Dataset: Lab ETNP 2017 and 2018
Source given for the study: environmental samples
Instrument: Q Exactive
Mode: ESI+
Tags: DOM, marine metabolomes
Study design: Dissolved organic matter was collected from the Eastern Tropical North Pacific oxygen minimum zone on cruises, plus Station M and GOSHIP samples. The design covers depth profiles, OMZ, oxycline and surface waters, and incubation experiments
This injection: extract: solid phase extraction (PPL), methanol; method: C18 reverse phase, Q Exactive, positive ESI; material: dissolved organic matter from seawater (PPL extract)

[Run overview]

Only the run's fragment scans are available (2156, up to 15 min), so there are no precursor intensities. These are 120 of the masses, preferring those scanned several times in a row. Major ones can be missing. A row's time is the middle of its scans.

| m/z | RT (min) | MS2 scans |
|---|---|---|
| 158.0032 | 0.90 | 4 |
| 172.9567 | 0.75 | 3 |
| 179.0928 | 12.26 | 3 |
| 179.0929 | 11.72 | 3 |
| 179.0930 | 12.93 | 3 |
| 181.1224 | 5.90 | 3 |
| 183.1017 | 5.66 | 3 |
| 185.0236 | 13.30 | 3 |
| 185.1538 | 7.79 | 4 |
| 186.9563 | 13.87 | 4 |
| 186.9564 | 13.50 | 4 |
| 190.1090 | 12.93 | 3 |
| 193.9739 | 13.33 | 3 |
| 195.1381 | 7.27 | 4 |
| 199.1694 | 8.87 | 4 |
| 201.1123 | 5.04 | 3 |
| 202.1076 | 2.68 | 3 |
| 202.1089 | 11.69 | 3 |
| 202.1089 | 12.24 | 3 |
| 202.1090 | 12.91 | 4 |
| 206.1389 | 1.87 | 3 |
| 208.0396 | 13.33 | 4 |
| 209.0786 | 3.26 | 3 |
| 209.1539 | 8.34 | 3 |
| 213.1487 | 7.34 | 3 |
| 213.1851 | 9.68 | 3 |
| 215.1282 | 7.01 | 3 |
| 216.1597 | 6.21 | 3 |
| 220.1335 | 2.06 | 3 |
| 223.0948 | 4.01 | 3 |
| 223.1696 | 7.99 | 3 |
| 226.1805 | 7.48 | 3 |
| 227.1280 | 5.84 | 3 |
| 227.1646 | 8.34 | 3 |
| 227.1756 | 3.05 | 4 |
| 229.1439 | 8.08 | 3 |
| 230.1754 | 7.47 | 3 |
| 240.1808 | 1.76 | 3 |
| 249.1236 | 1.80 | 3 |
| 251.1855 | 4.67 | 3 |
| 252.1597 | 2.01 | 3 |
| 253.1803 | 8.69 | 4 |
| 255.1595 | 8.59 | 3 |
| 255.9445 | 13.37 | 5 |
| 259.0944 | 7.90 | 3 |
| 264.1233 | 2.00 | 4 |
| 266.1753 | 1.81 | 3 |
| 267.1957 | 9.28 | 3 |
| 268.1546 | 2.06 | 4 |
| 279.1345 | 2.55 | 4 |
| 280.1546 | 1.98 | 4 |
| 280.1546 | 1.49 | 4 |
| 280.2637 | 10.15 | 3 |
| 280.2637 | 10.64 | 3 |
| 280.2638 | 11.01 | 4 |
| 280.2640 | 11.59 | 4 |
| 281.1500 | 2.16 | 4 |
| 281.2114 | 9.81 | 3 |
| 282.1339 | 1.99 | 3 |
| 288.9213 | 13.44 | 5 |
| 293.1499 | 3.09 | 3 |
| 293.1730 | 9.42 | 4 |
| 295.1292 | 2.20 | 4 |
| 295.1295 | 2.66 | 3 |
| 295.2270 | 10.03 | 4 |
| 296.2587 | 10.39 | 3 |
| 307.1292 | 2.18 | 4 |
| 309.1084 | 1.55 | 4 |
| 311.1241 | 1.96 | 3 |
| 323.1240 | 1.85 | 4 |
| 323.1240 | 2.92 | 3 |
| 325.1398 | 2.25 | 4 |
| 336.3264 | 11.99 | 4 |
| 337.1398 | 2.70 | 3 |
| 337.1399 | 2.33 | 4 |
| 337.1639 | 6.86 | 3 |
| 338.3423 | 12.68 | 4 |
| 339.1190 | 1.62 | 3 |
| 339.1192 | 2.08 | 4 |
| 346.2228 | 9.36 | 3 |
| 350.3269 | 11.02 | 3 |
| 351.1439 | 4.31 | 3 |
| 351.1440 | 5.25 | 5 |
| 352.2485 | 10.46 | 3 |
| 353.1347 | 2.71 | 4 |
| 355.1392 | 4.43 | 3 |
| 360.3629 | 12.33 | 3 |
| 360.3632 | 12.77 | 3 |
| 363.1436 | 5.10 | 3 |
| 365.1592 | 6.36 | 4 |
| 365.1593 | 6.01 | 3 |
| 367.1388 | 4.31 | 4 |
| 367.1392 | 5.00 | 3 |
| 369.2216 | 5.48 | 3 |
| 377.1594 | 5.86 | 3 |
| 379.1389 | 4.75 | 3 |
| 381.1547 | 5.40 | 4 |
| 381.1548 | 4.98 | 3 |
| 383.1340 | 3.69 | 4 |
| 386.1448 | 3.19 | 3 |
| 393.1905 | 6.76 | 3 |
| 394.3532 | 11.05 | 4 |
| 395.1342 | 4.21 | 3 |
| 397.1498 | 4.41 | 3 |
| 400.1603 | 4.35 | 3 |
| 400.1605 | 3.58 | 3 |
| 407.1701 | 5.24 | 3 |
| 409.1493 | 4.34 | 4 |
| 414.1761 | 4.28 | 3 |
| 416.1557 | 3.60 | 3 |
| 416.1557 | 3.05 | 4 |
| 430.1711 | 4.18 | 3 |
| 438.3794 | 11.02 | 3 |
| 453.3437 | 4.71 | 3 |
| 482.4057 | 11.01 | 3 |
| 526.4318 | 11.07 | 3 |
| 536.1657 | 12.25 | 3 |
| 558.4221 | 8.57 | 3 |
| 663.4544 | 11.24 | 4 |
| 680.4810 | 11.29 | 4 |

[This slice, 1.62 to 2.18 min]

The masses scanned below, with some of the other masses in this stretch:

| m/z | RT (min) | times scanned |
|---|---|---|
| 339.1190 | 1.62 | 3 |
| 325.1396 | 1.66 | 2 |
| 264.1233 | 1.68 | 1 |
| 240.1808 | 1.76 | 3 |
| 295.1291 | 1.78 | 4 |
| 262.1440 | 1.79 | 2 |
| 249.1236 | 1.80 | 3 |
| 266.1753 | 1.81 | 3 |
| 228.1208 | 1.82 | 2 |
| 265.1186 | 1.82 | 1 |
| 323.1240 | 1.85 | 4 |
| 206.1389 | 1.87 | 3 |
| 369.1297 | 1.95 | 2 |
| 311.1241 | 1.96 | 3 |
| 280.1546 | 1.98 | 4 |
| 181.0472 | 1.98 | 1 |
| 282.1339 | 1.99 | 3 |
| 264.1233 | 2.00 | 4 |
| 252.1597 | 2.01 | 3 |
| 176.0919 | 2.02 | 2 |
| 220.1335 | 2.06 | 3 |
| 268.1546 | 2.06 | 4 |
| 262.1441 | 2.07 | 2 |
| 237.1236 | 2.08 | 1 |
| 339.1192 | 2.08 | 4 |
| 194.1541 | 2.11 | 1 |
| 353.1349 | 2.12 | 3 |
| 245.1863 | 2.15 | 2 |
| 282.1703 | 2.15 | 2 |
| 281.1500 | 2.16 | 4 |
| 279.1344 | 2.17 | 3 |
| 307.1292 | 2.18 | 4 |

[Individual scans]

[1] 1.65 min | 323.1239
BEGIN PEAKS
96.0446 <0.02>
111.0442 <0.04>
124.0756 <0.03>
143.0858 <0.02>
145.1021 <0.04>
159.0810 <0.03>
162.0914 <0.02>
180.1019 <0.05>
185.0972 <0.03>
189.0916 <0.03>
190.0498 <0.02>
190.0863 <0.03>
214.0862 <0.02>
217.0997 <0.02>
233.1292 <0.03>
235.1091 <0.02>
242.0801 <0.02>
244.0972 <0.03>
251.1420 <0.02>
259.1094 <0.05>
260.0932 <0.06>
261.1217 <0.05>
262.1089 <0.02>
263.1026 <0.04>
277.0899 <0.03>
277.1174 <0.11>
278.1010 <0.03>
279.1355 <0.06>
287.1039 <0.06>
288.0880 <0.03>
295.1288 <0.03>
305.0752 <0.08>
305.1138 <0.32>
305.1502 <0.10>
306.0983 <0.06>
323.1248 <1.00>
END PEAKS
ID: The ion is C15H19N2O6+. Estimated probability 0.99.
Peaks: 96.0446: C5H6NO+ | 111.0442: C6H7O2+ | 124.0756: C7H10NO+ | 143.0858: C11H11+ | 145.1021: C11H13+ | 159.0810: C11H11O+ | 162.0914: C10H12NO+ | 180.1019: C10H14NO2+ | 185.0972: C13H13O+ | 189.0916: C12H13O2+ | 190.0498: C10H8NO3+ | 190.0863: C11H12NO2+ | 214.0862: C13H12NO2+ | 233.1292: C13H17N2O2+ | 244.0972: C14H14NO3+ | 263.1026: C13H15N2O4+ | 287.1039: C15H15N2O4+ | 288.0880: C15H14NO5+ | 295.1288: C14H19N2O5+ | 305.1138: C15H17N2O5+ | 306.0983: C15H16NO6+ | 323.1248: precursor

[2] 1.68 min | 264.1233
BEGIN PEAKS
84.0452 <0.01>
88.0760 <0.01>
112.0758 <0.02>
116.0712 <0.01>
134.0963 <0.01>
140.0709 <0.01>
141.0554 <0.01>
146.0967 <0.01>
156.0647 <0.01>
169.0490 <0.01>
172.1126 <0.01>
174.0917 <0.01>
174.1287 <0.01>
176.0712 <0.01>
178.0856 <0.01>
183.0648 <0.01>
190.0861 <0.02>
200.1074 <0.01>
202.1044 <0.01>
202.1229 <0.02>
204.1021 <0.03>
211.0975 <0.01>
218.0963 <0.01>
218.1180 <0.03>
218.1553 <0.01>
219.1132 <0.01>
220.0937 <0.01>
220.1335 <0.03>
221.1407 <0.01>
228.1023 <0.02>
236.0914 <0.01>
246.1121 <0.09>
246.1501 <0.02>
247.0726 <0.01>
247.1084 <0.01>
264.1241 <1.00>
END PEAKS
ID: The ion is C14H18NO4+. Estimated probability 1.00.
Peaks: 84.0452: C4H6NO+ | 88.0760: C4H10NO+ | 112.0758: C6H10NO+ | 116.0712: C5H10NO2+ | 134.0963: C9H12N+ | 140.0709: C7H10NO2+ | 141.0554: C7H9O3+ | 146.0967: C10H12N+ | 169.0490: C8H9O4+ | 172.1126: C12H14N+ | 174.0917: C11H12NO+ | 174.1287: C12H16N+ | 176.0712: C10H10NO2+ | 178.0856: C10H12NO2+ | 183.0648: C9H11O4+ | 190.0861: C11H12NO2+ | 200.1074: C13H14NO+ | 202.1229: C13H16NO+ | 204.1021: C12H14NO2+ | 211.0975: C11H15O4+ | 218.1180: C13H16NO2+ | 220.1335: C13H18NO2+ | 228.1023: C14H14NO2+ | 236.0914: C12H14NO4+ | 246.1121: C14H16NO3+ | 264.1241: precursor

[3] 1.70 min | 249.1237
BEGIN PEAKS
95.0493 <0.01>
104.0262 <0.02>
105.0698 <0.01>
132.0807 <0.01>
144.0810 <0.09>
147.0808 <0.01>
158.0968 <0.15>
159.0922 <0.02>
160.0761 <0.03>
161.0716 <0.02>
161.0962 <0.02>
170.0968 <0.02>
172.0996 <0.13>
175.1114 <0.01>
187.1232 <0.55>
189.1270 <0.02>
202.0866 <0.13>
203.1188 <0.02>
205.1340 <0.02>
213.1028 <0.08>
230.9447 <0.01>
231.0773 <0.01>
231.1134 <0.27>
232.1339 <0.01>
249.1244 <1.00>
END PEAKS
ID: The ion is C13H17N2O3+. Estimated probability 1.00.
Peaks: 144.0810: C10H10N+ | 158.0968: C11H12N+ | 160.0761: C10H10NO+ | 172.0996: C11H12N2+• | 187.1232: C12H15N2+ | 202.0866: C12H12NO2+ | 213.1028: C13H13N2O+ | 231.1134: C13H15N2O2+ | 249.1244: precursor

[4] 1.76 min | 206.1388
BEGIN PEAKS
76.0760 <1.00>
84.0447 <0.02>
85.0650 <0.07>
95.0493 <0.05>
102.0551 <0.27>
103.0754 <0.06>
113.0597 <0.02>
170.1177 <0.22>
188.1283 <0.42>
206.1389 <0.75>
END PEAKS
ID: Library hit: Dexpanthenol; C9H19NO4; [M+H]+; CC(C)(CO)C(O)C(=O)NCCCO. Class: Lipids and lipid-like molecules > Fatty Acyls.
Peaks: 76.0760: C3H10NO+ | 84.0447: C4H6NO+ | 85.0650: C5H9O+ | 95.0493: C6H7O+ | 102.0551: C4H8NO2+ from *C(=O)NCCCO | 103.0754: C5H11O2+ from *C(O)C(C)(C)CO | 113.0597: C6H9O2+ | 170.1177: C9H16NO2+ | 188.1283: C9H18NO3+ | 206.1389: precursor

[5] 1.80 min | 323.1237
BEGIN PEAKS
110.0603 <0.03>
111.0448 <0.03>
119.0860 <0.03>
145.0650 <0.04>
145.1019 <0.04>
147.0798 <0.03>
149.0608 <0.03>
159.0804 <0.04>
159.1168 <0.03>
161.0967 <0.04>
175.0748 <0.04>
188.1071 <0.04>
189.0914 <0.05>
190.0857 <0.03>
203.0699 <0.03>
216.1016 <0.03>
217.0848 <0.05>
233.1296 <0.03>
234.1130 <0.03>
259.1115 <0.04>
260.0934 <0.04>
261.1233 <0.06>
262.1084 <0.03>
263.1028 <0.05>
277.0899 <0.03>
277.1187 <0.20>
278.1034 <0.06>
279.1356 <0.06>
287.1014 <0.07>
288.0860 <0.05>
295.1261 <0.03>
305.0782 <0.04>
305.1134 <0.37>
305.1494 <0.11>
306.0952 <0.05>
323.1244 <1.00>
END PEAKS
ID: The ion is C15H19N2O6+. Estimated probability 0.99.
Peaks: 110.0603: C6H8NO+ | 111.0448: C6H7O2+ | 119.0860: C9H11+ | 145.0650: C10H9O+ | 145.1019: C11H13+ | 147.0798: C10H11O+ | 149.0608: C9H9O2+ | 159.0804: C11H11O+ | 159.1168: C12H15+ | 161.0967: C11H13O+ | 175.0748: C11H11O2+ | 188.1071: C12H14NO+ | 189.0914: C12H13O2+ | 190.0857: C11H12NO2+ | 203.0699: C12H11O3+ | 216.1016: C13H14NO2+ | 233.1296: C13H17N2O2+ | 234.1130: C13H16NO3+ | 261.1233: C14H17N2O3+ | 262.1084: C14H16NO4+ | 263.1028: C13H15N2O4+ | 277.1187: C14H17N2O4+ | 278.1034: C14H16NO5+ | 288.0860: C15H14NO5+ | 305.1134: C15H17N2O5+ | 323.1244: precursor

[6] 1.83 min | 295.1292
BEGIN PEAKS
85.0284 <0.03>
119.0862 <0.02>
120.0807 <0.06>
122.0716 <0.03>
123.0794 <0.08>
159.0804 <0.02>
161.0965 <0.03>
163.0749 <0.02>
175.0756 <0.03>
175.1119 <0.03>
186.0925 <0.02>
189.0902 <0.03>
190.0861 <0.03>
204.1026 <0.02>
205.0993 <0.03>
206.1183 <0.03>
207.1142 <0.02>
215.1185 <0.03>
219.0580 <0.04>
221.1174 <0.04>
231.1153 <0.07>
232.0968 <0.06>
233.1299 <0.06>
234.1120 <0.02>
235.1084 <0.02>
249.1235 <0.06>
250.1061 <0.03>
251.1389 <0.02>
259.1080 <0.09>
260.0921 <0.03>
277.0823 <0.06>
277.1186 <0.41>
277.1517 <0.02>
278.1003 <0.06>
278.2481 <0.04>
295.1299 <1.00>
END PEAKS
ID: Likely formula C14H18N2O5 ([M+H]+, ion C14H19N2O5+). Estimated probability 0.75.
Peaks: 85.0284: C4H5O2+ | 119.0862: C9H11+ | 120.0807: C8H10N+ | 159.0804: C11H11O+ | 161.0965: C11H13O+ | 163.0749: C10H11O2+ | 175.0756: C11H11O2+ | 175.1119: C12H15O+ | 186.0925: C12H12NO+ | 190.0861: C11H12NO2+ | 204.1026: C12H14NO2+ | 206.1183: C12H16NO2+ | 215.1185: C13H15N2O+ | 221.1174: C13H17O3+ | 232.0968: C13H14NO3+ | 234.1120: C13H16NO3+ | 235.1084: C12H15N2O3+ | 249.1235: C13H17N2O3+ | 251.1389: C13H19N2O3+ | 259.1080: C14H15N2O3+ | 260.0921: C14H14NO4+ | 277.1186: C14H17N2O4+ | 295.1299: precursor

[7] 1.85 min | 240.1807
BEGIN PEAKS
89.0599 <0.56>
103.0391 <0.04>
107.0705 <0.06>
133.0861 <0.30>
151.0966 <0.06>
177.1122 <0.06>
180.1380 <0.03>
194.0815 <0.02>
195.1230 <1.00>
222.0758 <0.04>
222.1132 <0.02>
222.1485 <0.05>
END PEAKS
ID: Likely formula C10H22O5 ([M+NH4]+, ion C10H26NO5+). Estimated probability 0.94. Class: Organooxygen compounds.
Ranked candidates for C10H22O5 [M+NH4]+: 3,6,9,12-Tetraoxatetradecan-1-ol, CCOCCOCCOCCOCCO: 43% | none of these: 57%
Peaks: 89.0599: C4H9O2+ | 103.0391: C4H7O3+ | 107.0705: C4H11O3+ | 151.0966: C6H15O4+ | 177.1122: C8H17O4+ | 195.1230: C8H19O5+

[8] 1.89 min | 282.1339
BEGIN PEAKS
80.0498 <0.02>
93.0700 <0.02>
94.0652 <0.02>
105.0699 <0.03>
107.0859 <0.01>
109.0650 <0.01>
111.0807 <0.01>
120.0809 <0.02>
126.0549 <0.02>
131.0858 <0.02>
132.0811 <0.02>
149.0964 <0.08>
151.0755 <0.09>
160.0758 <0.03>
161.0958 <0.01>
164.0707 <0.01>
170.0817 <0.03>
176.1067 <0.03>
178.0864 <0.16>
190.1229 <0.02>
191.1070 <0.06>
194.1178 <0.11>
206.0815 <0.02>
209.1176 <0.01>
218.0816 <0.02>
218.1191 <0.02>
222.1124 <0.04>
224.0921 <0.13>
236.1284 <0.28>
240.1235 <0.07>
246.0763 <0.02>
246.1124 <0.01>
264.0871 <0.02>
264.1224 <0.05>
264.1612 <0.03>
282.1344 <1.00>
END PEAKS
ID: Likely formula C14H19NO5 ([M+H]+, ion C14H20NO5+). Estimated probability 0.95. Class: Carboxylic acids and derivatives.
Ranked candidates for C14H19NO5 [M+H]+: CC(=O)C=CC=C(C)C1CNC(C(=O)O)C1CC(=O)O (in silico): 22% | none of these: 78%
Peaks: 80.0498: C5H6N+ | 93.0700: C7H9+ | 94.0652: C6H8N+ | 105.0699: C8H9+ | 107.0859: C8H11+ | 109.0650: C7H9O+ | 111.0807: C7H11O+ | 120.0809: C8H10N+ | 126.0549: C6H8NO2+ | 131.0858: C10H11+ | 132.0811: C9H10N+ | 149.0964: C10H13O+ | 151.0755: C9H11O2+ | 160.0758: C10H10NO+ | 161.0958: C11H13O+ | 164.0707: C9H10NO2+ | 170.0817: C8H12NO3+ | 176.1067: C11H14NO+ | 178.0864: C10H12NO2+ | 190.1229: C12H16NO+ | 191.1070: C12H15O2+ | 194.1178: C11H16NO2+ | 206.0815: C11H12NO3+ | 209.1176: C12H17O3+ | 218.0816: C12H12NO3+ | 222.1124: C12H16NO3+ | 224.0921: C11H14NO4+ | 236.1284: C13H18NO3+ | 240.1235: C12H18NO4+ | 246.1124: C14H16NO3+ | 264.1224: C14H18NO4+ | 282.1344: precursor

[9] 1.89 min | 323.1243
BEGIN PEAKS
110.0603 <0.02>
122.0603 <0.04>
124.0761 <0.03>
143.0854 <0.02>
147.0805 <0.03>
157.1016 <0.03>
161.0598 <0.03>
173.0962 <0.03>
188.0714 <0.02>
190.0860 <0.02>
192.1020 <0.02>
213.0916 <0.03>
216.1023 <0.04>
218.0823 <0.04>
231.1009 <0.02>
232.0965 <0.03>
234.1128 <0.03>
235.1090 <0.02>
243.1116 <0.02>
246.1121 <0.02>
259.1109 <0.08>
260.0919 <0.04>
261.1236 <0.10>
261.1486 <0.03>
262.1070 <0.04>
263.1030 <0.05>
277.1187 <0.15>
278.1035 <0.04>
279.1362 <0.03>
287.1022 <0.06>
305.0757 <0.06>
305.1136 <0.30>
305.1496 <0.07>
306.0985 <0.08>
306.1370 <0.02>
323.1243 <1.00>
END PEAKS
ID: The ion is C15H19N2O6+. Estimated probability 0.99.
Peaks: 110.0603: C6H8NO+ | 122.0603: C7H8NO+ | 124.0761: C7H10NO+ | 143.0854: C11H11+ | 147.0805: C10H11O+ | 157.1016: C12H13+ | 161.0598: C10H9O2+ | 173.0962: C12H13O+ | 188.0714: C11H10NO2+ | 190.0860: C11H12NO2+ | 192.1020: C11H14NO2+ | 213.0916: C14H13O2+ | 216.1023: C13H14NO2+ | 218.0823: C12H12NO3+ | 232.0965: C13H14NO3+ | 234.1128: C13H16NO3+ | 235.1090: C12H15N2O3+ | 246.1121: C14H16NO3+ | 260.0919: C14H14NO4+ | 261.1236: C14H17N2O3+ | 262.1070: C14H16NO4+ | 263.1030: C13H15N2O4+ | 277.1187: C14H17N2O4+ | 278.1035: C14H16NO5+ | 287.1022: C15H15N2O4+ | 305.1136: C15H17N2O5+ | 306.0985: C15H16NO6+ | 323.1243: precursor

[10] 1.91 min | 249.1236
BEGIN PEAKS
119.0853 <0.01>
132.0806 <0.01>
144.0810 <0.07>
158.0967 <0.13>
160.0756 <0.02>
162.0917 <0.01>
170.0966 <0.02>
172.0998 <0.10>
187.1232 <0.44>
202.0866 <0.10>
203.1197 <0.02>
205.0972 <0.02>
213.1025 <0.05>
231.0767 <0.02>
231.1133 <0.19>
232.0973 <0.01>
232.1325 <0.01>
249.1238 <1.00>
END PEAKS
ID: The ion is C13H17N2O3+. Estimated probability 1.00.
Peaks: 144.0810: C10H10N+ | 158.0967: C11H12N+ | 160.0756: C10H10NO+ | 170.0966: C12H12N+ | 172.0998: C11H12N2+• | 187.1232: C12H15N2+ | 202.0866: C12H12NO2+ | 213.1025: C13H13N2O+ | 231.1133: C13H15N2O2+ | 249.1238: precursor

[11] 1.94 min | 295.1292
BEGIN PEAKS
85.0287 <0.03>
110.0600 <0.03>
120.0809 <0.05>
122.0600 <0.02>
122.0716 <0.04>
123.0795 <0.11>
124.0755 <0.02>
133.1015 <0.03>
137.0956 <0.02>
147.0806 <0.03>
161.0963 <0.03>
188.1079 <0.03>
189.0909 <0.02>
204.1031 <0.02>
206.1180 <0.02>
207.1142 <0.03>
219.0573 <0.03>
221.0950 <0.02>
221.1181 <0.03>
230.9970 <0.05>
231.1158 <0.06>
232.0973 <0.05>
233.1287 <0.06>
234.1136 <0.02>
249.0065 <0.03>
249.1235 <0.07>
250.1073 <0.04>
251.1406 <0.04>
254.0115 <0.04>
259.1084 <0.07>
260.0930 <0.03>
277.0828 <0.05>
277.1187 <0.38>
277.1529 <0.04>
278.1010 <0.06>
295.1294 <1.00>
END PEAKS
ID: The ion is C14H19N2O5+. Estimated probability 0.99.
Peaks: 85.0287: C4H5O2+ | 110.0600: C6H8NO+ | 120.0809: C8H10N+ | 122.0600: C7H8NO+ | 124.0755: C7H10NO+ | 133.1015: C10H13+ | 137.0956: C9H13O+ | 147.0806: C10H11O+ | 161.0963: C11H13O+ | 188.1079: C12H14NO+ | 189.0909: C12H13O2+ | 204.1031: C12H14NO2+ | 206.1180: C12H16NO2+ | 221.1181: C13H17O3+ | 232.0973: C13H14NO3+ | 233.1287: C13H17N2O2+ | 234.1136: C13H16NO3+ | 249.1235: C13H17N2O3+ | 250.1073: C13H16NO4+ | 259.1084: C14H15N2O3+ | 260.0930: C14H14NO4+ | 277.1187: C14H17N2O4+ | 295.1294: precursor

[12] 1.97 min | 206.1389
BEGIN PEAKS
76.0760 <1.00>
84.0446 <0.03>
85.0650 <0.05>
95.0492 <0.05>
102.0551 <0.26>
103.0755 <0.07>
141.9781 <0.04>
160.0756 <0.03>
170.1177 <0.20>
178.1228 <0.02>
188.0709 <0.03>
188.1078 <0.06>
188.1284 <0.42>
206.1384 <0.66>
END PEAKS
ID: C9H19NO4, seen as [M+H]+. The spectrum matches Dexpanthenol, CC(C)(CO)C(O)C(=O)NCCCO (MSI level 2). Compound class: Lipids and lipid-like molecules > Fatty Acyls.
Peaks: 76.0760: C3H10NO+ | 84.0446: C4H6NO+ | 85.0650: C5H9O+ | 95.0492: C6H7O+ | 102.0551: C4H8NO2+ from *C(=O)NCCCO | 103.0755: C5H11O2+ from *C(O)C(C)(C)CO | 170.1177: C9H16NO2+ | 188.1284: C9H18NO3+ | 206.1384: precursor

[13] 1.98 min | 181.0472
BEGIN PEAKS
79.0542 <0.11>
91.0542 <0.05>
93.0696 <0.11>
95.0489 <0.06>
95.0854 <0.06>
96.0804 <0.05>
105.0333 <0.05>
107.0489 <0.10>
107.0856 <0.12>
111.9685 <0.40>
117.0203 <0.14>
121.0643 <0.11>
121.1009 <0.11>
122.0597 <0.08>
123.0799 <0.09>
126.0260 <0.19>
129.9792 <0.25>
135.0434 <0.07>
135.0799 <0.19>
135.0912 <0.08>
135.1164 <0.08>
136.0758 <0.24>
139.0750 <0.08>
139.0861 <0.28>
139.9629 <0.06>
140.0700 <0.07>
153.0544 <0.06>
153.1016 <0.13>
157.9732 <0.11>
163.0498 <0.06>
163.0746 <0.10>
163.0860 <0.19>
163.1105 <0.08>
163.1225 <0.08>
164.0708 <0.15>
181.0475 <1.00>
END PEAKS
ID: Best ion formula, uncertain: C7H10NaO4+. This ion alone may not settle the call.

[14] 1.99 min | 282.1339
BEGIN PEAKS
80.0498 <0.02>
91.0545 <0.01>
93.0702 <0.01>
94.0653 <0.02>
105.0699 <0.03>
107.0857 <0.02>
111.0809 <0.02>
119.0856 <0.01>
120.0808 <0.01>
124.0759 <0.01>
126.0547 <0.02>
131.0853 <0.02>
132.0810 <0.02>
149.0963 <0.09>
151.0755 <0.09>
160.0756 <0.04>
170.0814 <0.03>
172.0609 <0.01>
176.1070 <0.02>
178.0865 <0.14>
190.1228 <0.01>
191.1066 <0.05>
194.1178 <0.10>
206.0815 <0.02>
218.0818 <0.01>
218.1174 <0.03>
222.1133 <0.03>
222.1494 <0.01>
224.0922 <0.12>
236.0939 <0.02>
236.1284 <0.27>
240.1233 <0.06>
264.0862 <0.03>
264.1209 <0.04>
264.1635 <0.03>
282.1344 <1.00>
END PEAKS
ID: Likely formula C14H19NO5 ([M+H]+, ion C14H20NO5+). Estimated probability 0.95. Class: Carboxylic acids and derivatives.
Ranked candidates for C14H19NO5 [M+H]+: CC(=O)C=CC=C(C)C1CNC(C(=O)O)C1CC(=O)O (in silico): 22% | none of these: 78%
Peaks: 80.0498: C5H6N+ | 91.0545: C7H7+ | 93.0702: C7H9+ | 94.0653: C6H8N+ | 105.0699: C8H9+ | 107.0857: C8H11+ | 111.0809: C7H11O+ | 119.0856: C9H11+ | 120.0808: C8H10N+ | 124.0759: C7H10NO+ | 126.0547: C6H8NO2+ | 131.0853: C10H11+ | 132.0810: C9H10N+ | 149.0963: C10H13O+ | 151.0755: C9H11O2+ | 160.0756: C10H10NO+ | 170.0814: C8H12NO3+ | 172.0609: C7H10NO4+ | 176.1070: C11H14NO+ | 178.0865: C10H12NO2+ | 190.1228: C12H16NO+ | 191.1066: C12H15O2+ | 194.1178: C11H16NO2+ | 206.0815: C11H12NO3+ | 218.0818: C12H12NO3+ | 218.1174: C13H16NO2+ | 222.1133: C12H16NO3+ | 224.0922: C11H14NO4+ | 236.1284: C13H18NO3+ | 240.1233: C12H18NO4+ | 282.1344: precursor

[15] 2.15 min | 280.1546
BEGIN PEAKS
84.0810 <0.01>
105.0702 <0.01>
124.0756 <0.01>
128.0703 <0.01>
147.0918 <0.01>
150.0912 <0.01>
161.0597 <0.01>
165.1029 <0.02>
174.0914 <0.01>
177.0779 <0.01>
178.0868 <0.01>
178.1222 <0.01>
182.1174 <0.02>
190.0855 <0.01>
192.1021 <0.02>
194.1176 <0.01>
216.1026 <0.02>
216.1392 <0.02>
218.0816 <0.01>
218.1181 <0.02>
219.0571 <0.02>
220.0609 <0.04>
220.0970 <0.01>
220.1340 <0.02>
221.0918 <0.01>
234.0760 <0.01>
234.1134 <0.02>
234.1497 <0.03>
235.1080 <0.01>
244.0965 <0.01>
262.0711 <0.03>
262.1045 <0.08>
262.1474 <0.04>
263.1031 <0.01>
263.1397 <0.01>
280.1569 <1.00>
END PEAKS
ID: Neutral losses: CH2O2 to 234.1497, C2H6O to 234.1134, C2H4O2 to 220.1340, CH2O2 + H2O to 216.1392. Low-mass fragments fit 150.0912 C9H12NO+, 147.0918 C9H11N2+, 124.0756 C7H10NO+, 105.0702 C8H9+, 84.0810 C5H10N+. No confident formula. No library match.

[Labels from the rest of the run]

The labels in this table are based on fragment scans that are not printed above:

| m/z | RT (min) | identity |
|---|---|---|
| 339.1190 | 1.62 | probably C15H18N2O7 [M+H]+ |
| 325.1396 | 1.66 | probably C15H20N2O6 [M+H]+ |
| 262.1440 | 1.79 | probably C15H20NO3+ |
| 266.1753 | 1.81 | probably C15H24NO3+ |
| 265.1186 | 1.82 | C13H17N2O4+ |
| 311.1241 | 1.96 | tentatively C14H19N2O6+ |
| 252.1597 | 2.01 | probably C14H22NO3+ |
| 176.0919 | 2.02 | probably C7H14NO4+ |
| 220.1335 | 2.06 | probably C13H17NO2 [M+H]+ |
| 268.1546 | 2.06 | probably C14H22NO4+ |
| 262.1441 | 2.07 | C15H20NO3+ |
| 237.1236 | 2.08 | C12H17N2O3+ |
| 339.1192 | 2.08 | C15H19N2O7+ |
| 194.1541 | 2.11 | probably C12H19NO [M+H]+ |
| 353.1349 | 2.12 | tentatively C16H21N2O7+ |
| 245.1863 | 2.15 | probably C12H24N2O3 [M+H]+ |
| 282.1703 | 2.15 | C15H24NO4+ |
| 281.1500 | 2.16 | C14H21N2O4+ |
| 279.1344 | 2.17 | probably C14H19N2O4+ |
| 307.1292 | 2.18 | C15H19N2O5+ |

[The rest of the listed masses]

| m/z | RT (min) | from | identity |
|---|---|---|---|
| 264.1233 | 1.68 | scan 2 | C14H18NO4+ |
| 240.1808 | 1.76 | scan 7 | probably C10H22O5 [M+NH4]+ |
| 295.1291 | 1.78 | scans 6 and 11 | probably C14H18N2O5 [M+H]+ |
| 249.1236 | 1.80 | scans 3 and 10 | C13H17N2O3+ |
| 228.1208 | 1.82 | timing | probably [M+Na]+ of the molecule that gives 206.1389 (putatively Dexpanthenol) |
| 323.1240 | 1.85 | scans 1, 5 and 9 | C15H19N2O6+ |
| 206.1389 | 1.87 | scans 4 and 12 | putatively Dexpanthenol, C9H19NO4 [M+H]+ |
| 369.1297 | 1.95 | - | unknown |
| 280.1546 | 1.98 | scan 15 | unknown |
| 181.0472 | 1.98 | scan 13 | tentatively C7H10NaO4+ |
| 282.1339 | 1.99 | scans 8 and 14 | probably C14H19NO5 [M+H]+ |
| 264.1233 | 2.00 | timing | probably [M+H-H2O]+ of the molecule that gives 282.1339 (C14H19NO5) |

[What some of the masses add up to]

- At 1.87 min, 2 masses probably come from one molecule, putatively Dexpanthenol (C9H19NO4): 206.1389 [M+H]+ and 228.1208 [M+Na]+.
- At 1.99 min, 2 masses probably come from one molecule, C14H19NO5: 282.1339 [M+H]+ and 264.1233 [M+H-H2O]+.